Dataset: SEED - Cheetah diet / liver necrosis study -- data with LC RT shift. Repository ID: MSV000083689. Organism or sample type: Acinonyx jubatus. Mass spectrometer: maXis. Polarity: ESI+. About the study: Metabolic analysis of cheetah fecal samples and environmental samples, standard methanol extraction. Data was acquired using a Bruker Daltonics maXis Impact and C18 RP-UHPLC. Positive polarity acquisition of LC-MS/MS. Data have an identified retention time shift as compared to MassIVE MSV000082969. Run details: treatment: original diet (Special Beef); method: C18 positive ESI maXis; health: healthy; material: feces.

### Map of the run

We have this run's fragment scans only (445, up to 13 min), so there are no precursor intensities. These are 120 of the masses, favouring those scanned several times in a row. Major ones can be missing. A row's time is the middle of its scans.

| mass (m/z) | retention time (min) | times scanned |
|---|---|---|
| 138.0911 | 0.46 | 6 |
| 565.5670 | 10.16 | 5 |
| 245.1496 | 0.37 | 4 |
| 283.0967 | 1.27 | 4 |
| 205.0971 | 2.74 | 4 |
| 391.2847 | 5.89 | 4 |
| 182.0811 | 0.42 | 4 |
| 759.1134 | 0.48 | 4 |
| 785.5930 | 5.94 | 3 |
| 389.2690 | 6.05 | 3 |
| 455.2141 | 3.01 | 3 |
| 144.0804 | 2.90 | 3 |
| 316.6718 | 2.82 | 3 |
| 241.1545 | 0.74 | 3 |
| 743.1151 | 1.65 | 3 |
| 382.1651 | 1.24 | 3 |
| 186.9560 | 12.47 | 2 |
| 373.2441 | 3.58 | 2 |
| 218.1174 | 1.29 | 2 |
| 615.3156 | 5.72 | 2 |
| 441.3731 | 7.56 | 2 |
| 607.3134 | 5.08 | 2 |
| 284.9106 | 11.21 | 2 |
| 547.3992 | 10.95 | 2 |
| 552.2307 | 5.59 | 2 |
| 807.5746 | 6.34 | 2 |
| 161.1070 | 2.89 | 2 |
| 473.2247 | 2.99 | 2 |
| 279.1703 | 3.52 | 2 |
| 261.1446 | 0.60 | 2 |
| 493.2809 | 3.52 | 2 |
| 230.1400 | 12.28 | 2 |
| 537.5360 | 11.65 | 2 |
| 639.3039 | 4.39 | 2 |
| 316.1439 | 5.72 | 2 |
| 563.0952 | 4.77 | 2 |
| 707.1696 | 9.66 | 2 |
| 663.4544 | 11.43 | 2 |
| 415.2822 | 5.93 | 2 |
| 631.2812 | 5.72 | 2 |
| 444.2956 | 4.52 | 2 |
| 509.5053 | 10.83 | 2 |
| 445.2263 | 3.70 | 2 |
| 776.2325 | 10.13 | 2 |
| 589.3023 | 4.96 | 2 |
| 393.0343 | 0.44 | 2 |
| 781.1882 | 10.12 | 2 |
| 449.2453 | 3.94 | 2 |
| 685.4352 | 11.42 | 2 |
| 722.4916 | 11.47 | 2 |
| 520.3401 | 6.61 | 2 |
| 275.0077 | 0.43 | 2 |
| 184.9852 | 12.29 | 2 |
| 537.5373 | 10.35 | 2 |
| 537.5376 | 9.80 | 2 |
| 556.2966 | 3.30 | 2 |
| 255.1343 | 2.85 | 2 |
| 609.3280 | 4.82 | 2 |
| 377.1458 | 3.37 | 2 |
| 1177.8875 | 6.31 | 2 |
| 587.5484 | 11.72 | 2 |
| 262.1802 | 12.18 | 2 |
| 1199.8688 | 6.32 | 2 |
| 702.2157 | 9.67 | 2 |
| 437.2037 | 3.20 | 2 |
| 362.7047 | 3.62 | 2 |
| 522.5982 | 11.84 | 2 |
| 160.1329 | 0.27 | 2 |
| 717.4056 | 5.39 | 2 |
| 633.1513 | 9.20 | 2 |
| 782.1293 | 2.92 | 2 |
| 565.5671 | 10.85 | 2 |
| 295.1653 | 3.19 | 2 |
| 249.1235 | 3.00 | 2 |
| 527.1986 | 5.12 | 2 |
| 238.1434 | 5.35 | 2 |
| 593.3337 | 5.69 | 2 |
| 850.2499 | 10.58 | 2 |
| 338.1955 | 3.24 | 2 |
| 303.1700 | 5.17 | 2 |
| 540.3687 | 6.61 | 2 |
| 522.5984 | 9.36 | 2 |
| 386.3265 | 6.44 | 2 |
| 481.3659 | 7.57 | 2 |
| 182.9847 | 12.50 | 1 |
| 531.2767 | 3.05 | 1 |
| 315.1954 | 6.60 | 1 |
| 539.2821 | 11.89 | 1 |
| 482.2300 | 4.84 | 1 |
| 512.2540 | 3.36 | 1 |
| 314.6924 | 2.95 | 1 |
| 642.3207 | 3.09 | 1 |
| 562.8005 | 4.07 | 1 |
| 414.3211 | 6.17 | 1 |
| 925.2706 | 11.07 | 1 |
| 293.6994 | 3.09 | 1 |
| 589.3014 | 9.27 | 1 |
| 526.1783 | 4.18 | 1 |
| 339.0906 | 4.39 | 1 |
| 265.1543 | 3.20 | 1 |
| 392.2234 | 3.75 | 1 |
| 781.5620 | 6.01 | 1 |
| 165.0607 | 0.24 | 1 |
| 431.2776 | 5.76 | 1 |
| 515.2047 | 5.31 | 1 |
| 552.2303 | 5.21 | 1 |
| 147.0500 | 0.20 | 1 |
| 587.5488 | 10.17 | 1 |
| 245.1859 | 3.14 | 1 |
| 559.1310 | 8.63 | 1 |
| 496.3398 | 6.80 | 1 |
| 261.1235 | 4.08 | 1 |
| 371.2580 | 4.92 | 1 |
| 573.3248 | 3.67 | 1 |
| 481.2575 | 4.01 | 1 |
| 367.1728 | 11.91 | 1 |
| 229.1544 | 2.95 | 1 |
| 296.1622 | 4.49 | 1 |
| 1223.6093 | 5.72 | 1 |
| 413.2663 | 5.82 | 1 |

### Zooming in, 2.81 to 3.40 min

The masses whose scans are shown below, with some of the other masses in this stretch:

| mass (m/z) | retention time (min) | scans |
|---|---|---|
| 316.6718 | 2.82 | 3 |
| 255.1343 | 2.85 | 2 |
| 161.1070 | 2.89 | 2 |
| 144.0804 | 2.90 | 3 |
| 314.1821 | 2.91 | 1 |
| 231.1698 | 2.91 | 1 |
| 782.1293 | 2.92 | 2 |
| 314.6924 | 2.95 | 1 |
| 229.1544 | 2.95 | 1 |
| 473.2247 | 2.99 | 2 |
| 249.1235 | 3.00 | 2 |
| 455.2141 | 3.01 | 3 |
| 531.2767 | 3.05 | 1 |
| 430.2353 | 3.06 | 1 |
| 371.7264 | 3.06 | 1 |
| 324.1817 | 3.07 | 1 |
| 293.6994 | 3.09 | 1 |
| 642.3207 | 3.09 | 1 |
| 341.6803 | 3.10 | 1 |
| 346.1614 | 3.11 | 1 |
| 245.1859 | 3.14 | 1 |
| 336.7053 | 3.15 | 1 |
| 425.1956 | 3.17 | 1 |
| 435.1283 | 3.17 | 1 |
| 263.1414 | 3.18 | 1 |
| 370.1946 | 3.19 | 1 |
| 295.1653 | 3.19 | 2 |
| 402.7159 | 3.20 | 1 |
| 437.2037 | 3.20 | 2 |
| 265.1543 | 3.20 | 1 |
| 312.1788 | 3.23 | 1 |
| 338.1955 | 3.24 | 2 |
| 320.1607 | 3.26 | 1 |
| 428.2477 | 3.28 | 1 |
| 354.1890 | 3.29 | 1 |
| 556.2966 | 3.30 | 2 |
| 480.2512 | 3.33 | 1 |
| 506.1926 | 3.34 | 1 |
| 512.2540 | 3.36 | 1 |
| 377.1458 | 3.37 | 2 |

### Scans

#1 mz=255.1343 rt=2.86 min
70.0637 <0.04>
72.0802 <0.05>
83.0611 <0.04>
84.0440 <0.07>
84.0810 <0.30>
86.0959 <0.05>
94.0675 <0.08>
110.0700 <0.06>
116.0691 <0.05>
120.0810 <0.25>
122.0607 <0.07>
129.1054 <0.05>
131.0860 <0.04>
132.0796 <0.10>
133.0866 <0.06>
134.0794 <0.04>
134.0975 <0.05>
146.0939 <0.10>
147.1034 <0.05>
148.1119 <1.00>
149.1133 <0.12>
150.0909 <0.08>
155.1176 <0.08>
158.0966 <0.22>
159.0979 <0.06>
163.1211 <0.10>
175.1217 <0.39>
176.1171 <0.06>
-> C12H19N2O4+; most likely C12H18N2O4 as [M+H]+. No structure assigned. Estimated probability 0.87.
Annotated peaks: 72.0802 C4H10N+; 83.0611 C4H7N2+; 84.0440 C4H6NO+; 84.0810 C5H10N+; 86.0959 C5H12N+; 120.0810 C8H10N+; 122.0607 C7H8NO+; 131.0860 C10H11+; 132.0796 C9H10N+; 133.0866 C6H13O3+; 148.1119 C10H14N+; 150.0909 C9H12NO+; 155.1176 C8H15N2O+; 158.0966 C11H12N+

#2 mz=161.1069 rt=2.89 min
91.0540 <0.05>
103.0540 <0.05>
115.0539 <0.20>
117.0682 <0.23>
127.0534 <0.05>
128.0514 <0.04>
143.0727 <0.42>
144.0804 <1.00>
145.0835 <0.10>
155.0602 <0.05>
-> Likely Tryptamine, NCCc1c[nH]c2ccccc12 (C10H12N2, [M+H]+). Estimated probability 0.83. Class: Indoles and derivatives.
Annotated peaks: 91.0540 C7H7+ loss of C3H6N2; 103.0540 C8H7+ loss of C2H6N2; 115.0539 C9H7+ loss of CH6N2; 143.0727 C10H9N+•; 144.0804 C10H10N+ loss of NH3
Chance of each structure for C10H12N2 [M+H]+: Tryptamine, NCCc1c[nH]c2ccccc12 (0.83); other (0.17)

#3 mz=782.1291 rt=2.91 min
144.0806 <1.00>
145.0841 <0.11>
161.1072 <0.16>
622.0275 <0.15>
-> By mass alone: 161.1072 C10H13N2+, 144.0806 C10H10N+.

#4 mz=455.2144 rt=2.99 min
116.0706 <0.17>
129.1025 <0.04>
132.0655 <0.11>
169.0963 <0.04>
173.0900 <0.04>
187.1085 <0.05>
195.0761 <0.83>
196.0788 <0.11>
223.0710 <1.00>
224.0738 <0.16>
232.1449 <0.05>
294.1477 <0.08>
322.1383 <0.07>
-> Best ion formula, uncertain: C20H31N4O8+. This spectrum alone may not be enough to confirm it. Estimated probability 0.61.
Annotated peaks: 116.0706 C5H10NO2+; 129.1025 C6H13N2O+; 132.0655 C5H10NO3+; 169.0963 C8H13N2O2+; 195.0761 C9H11N2O3+; 223.0710 C10H11N2O4+; 232.1449 C13H18N3O+; 294.1477 C19H20NO2+; 322.1383 C15H20N3O5+

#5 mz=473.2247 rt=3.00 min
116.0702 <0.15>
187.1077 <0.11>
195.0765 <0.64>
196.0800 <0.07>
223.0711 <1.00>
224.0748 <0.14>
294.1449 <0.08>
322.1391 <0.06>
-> Best ion formula, uncertain: C20H33N4O9+. This ion alone may not settle the call. Estimated probability 0.70.
Annotated peaks: 116.0702 C5H10NO2+; 187.1077 C8H15N2O3+; 195.0765 C9H11N2O3+; 223.0711 C10H11N2O4+; 294.1449 C14H20N3O4+; 322.1391 C15H20N3O5+

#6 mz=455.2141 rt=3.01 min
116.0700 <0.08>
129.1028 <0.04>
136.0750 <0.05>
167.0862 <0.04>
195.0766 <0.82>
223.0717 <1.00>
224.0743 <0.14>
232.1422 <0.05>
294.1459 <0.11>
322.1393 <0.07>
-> Best ion formula, uncertain: C20H31N4O8+. This ion alone may not settle the call. Estimated probability 0.58.
Annotated peaks: 116.0700 C5H10NO2+; 129.1028 C6H13N2O+; 136.0750 C8H10NO+; 167.0862 C13H11+; 195.0766 C9H11N2O3+; 223.0717 C10H11N2O4+; 294.1459 C16H22O5+•; 322.1393 C15H20N3O5+

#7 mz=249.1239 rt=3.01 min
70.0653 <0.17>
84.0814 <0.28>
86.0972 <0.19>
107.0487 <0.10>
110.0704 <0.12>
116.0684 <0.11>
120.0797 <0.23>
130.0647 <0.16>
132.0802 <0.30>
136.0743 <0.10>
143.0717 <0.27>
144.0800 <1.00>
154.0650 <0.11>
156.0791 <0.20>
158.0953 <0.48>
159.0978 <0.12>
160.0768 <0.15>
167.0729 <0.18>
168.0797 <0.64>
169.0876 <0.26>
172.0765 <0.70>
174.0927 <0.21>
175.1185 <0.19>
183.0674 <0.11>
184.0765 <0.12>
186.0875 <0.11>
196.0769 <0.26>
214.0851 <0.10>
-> Best ion formula, uncertain: C13H17N2O3+. This ion alone may not settle the call. Estimated probability 0.84.
Annotated peaks: 70.0653 C4H8N+; 84.0814 C5H10N+; 86.0972 C5H12N+; 107.0487 C7H7O+; 120.0797 C8H10N+; 130.0647 C9H8N+; 132.0802 C9H10N+; 144.0800 C10H10N+; 154.0650 C11H8N+; 158.0953 C11H12N+ loss of C2H5NO3; 167.0729 C12H9N+•; 168.0797 C12H10N+; 169.0876 C12H11N+•; 183.0674 C12H9NO+•; 214.0851 C13H12NO2+ loss of H2O + NH3

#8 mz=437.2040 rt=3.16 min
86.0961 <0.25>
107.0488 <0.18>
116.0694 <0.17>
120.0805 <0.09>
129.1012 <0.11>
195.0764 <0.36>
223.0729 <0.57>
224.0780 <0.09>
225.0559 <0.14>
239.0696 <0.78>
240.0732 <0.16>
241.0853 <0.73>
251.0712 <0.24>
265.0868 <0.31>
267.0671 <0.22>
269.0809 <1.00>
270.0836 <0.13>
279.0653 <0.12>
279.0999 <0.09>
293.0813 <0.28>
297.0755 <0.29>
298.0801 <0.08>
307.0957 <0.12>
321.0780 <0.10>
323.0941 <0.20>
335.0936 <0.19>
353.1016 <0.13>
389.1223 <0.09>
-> Likely metal adduct ion. Estimated probability 0.52.

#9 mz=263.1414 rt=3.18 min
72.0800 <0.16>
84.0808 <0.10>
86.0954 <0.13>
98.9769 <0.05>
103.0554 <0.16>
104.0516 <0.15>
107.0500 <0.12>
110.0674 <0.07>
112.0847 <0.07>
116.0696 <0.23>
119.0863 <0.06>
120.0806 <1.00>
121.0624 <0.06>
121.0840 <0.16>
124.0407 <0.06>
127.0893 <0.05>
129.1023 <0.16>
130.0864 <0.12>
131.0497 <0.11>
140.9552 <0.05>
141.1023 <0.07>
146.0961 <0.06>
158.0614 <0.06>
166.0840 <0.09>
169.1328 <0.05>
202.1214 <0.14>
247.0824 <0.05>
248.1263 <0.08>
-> C11H23N2O3S+; most likely C11H22N2O3S as [M+H]+. No structure assigned. A better scan would help confirm this. Estimated probability 0.78.
Annotated peaks: 72.0800 C4H10N+; 84.0808 C5H10N+; 86.0954 C5H12N+; 116.0696 C5H10NO2+; 119.0863 C9H11+; 120.0806 C8H10N+; 129.1023 C6H13N2O+; 130.0864 C6H12NO2+; 131.0497 C9H7O+; 141.1023 C7H13N2O+; 146.0961 C10H12N+; 169.1328 C9H17N2O+ loss of C2H6O2S

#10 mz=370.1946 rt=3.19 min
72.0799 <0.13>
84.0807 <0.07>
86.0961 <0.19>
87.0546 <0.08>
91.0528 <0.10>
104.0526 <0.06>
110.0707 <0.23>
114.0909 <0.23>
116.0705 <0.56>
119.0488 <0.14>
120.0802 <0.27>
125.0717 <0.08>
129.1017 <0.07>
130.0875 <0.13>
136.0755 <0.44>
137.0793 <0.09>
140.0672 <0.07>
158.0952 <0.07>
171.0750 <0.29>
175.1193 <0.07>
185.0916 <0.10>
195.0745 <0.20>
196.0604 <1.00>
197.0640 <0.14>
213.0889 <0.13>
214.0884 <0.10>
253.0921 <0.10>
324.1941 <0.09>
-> By mass alone: 136.0755 C8H10NO+, 129.1017 C6H13N2O+, 120.0802 C8H10N+, 116.0705 C5H10NO2+, 114.0909 C6H12NO+, 110.0707 C5H8N3+, 86.0961 C5H12N+, 84.0807 C5H10N+. Possible markers: 136.0755 (tyrosine immonium), 120.0802 (phenylalanine immonium), 110.0707 (histidine immonium).

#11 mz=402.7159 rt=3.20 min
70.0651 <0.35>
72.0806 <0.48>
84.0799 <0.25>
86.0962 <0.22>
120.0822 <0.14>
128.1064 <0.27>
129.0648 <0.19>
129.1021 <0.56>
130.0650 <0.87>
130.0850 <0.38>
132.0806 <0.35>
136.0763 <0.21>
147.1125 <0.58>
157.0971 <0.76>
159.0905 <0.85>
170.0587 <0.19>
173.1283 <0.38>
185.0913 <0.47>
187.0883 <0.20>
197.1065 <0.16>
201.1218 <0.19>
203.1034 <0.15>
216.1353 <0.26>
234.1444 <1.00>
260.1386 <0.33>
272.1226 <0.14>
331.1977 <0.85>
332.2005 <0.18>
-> By mass alone: 173.1283 C8H17N2O2+, 157.0971 C7H13N2O2+, 147.1125 C6H15N2O2+, 132.0806 C9H10N+, 130.0650 C9H8N+, 129.1021 C6H13N2O+, 128.1064 C7H14NO+, 86.0962 C5H12N+, 72.0806 C4H10N+, 70.0651 C4H8N+. Possible markers: 130.0650 (indole methylene), 86.0962 (leucine or isoleucine immonium), 70.0651 (proline immonium).

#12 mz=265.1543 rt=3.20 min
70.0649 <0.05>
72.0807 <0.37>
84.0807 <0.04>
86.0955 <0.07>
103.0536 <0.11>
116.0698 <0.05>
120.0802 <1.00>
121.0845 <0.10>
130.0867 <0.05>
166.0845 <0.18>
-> C14H21N2O3+; most likely C14H20N2O3 as [M+H]+. No structure assigned. Estimated probability 0.98. Class: Carboxylic acids and derivatives.
Annotated peaks: 70.0649 C4H8N+; 72.0807 C4H10N+; 84.0807 C5H10N+; 86.0955 C5H12N+; 103.0536 C8H7+; 116.0698 C5H10NO2+; 120.0802 C8H10N+; 130.0867 C6H12NO2+
Chance of each structure for C14H20N2O3 [M+H]+: Valylphenylalanine, CC(C)C(N)C(=O)NC(Cc1ccccc1)C(=O)O (0.10); other (0.90)

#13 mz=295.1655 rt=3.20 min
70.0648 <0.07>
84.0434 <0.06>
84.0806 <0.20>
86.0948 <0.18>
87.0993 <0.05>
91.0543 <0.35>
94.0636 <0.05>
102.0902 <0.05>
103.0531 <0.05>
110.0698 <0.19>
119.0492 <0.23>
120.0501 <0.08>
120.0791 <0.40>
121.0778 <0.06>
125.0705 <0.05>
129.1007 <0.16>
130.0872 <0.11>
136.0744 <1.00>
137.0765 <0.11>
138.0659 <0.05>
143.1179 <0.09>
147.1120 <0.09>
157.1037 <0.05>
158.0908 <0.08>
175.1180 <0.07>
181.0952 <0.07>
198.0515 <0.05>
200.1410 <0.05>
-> Ion formula C15H23N2O4+; adduct and structure open. A better scan would help confirm this.

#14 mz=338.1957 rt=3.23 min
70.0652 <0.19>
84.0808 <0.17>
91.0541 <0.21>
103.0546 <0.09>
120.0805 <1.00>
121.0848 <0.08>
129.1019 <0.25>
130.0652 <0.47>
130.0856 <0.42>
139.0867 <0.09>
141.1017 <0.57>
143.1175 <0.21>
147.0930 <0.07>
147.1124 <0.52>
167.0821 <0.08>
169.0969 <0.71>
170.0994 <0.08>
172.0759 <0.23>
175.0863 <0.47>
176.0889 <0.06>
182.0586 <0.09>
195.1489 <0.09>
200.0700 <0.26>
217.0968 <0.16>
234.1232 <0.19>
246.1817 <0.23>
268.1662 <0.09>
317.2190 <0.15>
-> By mass alone: 147.1124 C6H15N2O2+, 143.1175 C7H15N2O+, 141.1017 C7H13N2O+, 139.0867 C7H11N2O+, 130.0856 C6H12NO2+, 130.0652 C9H8N+, 129.1019 C6H13N2O+, 120.0805 C8H10N+, 103.0546 C8H7+, 91.0541 C7H7+, 84.0808 C5H10N+, 70.0652 C4H8N+. Possible markers: 130.0652 (indole methylene), 120.0805 (phenylalanine immonium), 91.0541 (benzyl or tropylium).

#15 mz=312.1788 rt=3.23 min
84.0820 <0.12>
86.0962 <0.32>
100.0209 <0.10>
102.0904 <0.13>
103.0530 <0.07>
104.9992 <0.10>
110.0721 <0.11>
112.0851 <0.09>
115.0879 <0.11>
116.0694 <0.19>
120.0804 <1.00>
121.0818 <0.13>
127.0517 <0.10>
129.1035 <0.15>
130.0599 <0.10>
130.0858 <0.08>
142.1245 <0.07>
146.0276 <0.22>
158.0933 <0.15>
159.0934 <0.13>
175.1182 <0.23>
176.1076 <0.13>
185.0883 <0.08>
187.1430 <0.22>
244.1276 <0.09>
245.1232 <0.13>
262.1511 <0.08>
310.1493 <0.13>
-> By mass alone: 130.0858 C6H12NO2+, 120.0804 C8H10N+, 86.0962 C5H12N+. Possible markers: 120.0804 (phenylalanine immonium), 86.0962 (leucine or isoleucine immonium).

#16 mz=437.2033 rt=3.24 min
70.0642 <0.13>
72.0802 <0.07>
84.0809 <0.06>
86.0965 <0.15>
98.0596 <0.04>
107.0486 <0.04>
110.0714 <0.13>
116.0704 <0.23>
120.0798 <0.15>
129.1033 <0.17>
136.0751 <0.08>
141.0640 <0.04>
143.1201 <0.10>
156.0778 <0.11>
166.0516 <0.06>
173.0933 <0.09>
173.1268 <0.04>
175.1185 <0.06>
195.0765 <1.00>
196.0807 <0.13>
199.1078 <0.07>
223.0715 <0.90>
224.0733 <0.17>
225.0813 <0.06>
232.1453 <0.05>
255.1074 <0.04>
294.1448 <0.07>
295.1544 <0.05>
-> Best ion formula, uncertain: C20H29N4O7+. Estimated probability 0.58.
Annotated peaks: 70.0642 C4H8N+; 72.0802 C4H10N+; 84.0809 C5H10N+; 86.0965 C5H12N+; 98.0596 C5H8NO+; 107.0486 C7H7O+; 110.0714 C5H8N3+; 116.0704 C5H10NO2+; 120.0798 C8H10N+; 136.0751 C8H10NO+; 175.1185 C6H15N4O2+; 195.0765 C9H11N2O3+; 199.1078 C9H15N2O3+; 223.0715 C10H11N2O4+; 294.1448 C14H20N3O4+

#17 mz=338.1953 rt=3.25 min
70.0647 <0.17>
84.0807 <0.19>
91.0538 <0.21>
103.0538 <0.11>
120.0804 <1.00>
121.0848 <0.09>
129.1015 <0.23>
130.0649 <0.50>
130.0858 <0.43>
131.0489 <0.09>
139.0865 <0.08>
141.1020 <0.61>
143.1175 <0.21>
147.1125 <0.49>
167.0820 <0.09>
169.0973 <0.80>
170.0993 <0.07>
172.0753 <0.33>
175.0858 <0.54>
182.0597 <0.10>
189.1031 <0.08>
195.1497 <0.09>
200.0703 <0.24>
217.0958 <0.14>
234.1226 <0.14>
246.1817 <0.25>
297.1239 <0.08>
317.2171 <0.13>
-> By mass alone: 147.1125 C6H15N2O2+, 143.1175 C7H15N2O+, 141.1020 C7H13N2O+, 139.0865 C7H11N2O+, 130.0858 C6H12NO2+, 130.0649 C9H8N+, 120.0804 C8H10N+, 103.0538 C8H7+, 91.0538 C7H7+, 84.0807 C5H10N+, 70.0647 C4H8N+. Possible markers: 130.0649 (indole methylene), 120.0804 (phenylalanine immonium), 91.0538 (benzyl or tropylium).

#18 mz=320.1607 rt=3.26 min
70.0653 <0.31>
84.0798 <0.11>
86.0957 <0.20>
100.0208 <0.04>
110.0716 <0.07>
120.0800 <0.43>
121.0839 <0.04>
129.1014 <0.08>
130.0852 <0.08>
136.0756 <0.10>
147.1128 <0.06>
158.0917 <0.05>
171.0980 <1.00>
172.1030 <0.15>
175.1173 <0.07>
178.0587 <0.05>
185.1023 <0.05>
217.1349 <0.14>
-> Ion formula C16H22N3O4+; adduct and structure open.

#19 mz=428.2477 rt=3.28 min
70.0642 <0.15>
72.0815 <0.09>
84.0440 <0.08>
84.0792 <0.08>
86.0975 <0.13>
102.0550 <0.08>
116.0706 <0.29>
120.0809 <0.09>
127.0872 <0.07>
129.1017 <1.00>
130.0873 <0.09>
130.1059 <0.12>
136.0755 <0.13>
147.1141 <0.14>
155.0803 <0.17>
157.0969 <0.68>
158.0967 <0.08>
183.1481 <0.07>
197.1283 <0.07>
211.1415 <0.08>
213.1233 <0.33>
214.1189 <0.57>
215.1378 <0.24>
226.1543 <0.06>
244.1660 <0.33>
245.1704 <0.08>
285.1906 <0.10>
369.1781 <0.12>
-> By mass alone: 158.0967 C11H12N+, 157.0969 C7H13N2O2+, 136.0755 C8H10NO+, 129.1017 C6H13N2O+, 120.0809 C8H10N+, 116.0706 C5H10NO2+, 102.0550 C4H8NO2+, 84.0440 C4H6NO+.

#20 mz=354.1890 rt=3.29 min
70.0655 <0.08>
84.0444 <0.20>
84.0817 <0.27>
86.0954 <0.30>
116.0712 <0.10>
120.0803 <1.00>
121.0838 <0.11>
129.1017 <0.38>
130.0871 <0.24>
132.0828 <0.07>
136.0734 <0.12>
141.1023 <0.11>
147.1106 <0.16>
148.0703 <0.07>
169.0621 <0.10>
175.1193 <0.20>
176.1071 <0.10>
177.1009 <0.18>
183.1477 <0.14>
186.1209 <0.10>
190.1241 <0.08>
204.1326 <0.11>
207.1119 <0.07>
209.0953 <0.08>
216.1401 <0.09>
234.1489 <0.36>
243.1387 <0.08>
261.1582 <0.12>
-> By mass alone: 141.1023 C7H13N2O+, 129.1017 C6H13N2O+, 120.0803 C8H10N+, 84.0444 C4H6NO+, 70.0655 C4H8N+. Possible markers: 120.0803 (phenylalanine immonium), 84.0444 (glutamate or glutamine fragment).

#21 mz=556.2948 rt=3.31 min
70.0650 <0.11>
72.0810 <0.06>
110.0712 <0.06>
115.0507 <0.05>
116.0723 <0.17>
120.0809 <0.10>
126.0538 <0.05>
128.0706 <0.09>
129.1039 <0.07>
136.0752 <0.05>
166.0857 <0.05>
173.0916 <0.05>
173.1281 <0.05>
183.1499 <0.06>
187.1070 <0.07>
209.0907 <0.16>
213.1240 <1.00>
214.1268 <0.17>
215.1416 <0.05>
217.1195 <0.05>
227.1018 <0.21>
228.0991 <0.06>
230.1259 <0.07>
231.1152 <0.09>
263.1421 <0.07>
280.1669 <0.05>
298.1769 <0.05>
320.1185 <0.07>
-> By mass alone: 173.1281 C8H17N2O2+, 136.0752 C8H10NO+, 128.0706 C6H10NO2+, 120.0809 C8H10N+, 110.0712 C5H8N3+, 72.0810 C4H10N+, 70.0650 C4H8N+.

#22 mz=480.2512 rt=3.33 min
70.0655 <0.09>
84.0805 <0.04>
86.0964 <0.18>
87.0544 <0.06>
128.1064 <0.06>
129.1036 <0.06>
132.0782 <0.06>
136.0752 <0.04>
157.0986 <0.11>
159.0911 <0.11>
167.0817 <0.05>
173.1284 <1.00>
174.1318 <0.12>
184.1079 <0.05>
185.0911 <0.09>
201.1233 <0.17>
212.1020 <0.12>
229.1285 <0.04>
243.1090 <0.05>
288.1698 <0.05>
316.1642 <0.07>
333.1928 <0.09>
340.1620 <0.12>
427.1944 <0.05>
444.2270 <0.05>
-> By mass alone: 173.1284 C8H17N2O2+, 167.0817 C8H11N2O2+, 159.0911 C10H11N2+, 128.1064 C7H14NO+, 86.0964 C5H12N+, 70.0655 C4H8N+. Possible markers: 86.0964 (leucine or isoleucine immonium).

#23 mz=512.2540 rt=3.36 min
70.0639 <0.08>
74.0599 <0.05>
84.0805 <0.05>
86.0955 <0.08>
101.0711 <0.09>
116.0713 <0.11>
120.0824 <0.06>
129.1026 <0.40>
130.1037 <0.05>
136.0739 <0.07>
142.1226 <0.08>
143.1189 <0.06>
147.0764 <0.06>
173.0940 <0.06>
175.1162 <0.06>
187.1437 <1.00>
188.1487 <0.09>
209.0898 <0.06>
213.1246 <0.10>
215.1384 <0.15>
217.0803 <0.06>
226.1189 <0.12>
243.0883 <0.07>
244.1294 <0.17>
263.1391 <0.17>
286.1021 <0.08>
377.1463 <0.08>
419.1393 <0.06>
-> By mass alone: 147.0764 C5H11N2O3+, 142.1226 C8H16NO+, 129.1026 C6H13N2O+, 101.0711 C4H9N2O+, 74.0599 C3H8NO+.

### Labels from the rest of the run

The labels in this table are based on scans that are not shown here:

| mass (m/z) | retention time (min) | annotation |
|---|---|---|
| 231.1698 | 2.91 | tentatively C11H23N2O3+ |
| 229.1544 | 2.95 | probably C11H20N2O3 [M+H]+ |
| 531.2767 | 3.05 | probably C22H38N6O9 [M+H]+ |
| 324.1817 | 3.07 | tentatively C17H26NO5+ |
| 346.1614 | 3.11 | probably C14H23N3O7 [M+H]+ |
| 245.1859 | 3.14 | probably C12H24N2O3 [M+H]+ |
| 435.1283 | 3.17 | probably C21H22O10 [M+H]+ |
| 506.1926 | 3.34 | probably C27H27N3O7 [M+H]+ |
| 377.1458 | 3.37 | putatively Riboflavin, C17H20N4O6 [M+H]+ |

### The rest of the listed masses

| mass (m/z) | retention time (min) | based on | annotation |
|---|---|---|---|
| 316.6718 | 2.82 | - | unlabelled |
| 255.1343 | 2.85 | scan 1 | probably C12H18N2O4 [M+H]+ |
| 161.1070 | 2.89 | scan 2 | likely Tryptamine, C10H12N2 [M+H]+ |
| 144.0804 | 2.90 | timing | probably [M+H-NH3]+ of the molecule that gives 161.1070 (likely Tryptamine) |
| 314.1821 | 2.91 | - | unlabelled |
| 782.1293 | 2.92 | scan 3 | unlabelled |
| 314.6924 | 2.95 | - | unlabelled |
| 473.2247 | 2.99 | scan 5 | tentatively C20H33N4O9+ |
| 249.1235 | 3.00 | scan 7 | tentatively C13H17N2O3+ |
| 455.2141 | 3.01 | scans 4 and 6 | tentatively C20H31N4O8+ |
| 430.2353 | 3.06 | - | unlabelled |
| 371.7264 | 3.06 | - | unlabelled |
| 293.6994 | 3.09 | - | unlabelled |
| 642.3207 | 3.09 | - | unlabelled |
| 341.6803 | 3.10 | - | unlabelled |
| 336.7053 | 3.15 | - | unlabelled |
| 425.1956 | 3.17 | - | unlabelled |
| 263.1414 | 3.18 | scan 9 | probably C11H22N2O3S [M+H]+ |
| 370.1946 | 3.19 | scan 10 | unlabelled |
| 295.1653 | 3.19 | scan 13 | probably C15H23N2O4+ |
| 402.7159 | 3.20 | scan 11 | unlabelled |
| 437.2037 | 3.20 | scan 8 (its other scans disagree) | probably a metal adduct ion |
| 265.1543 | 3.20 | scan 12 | probably C14H20N2O3 [M+H]+ |
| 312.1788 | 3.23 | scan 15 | unlabelled |
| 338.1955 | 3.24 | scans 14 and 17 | unlabelled |
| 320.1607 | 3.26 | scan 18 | probably C16H22N3O4+ |
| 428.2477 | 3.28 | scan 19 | unlabelled |
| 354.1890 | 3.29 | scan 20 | unlabelled |
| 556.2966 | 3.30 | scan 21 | unlabelled |
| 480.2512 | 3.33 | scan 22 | unlabelled |
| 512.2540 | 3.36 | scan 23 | unlabelled |

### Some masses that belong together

- At 2.89 min, 2 masses probably come from one molecule, likely Tryptamine (C10H12N2): 161.1070 [M+H]+ and 144.0804 [M+H-NH3]+.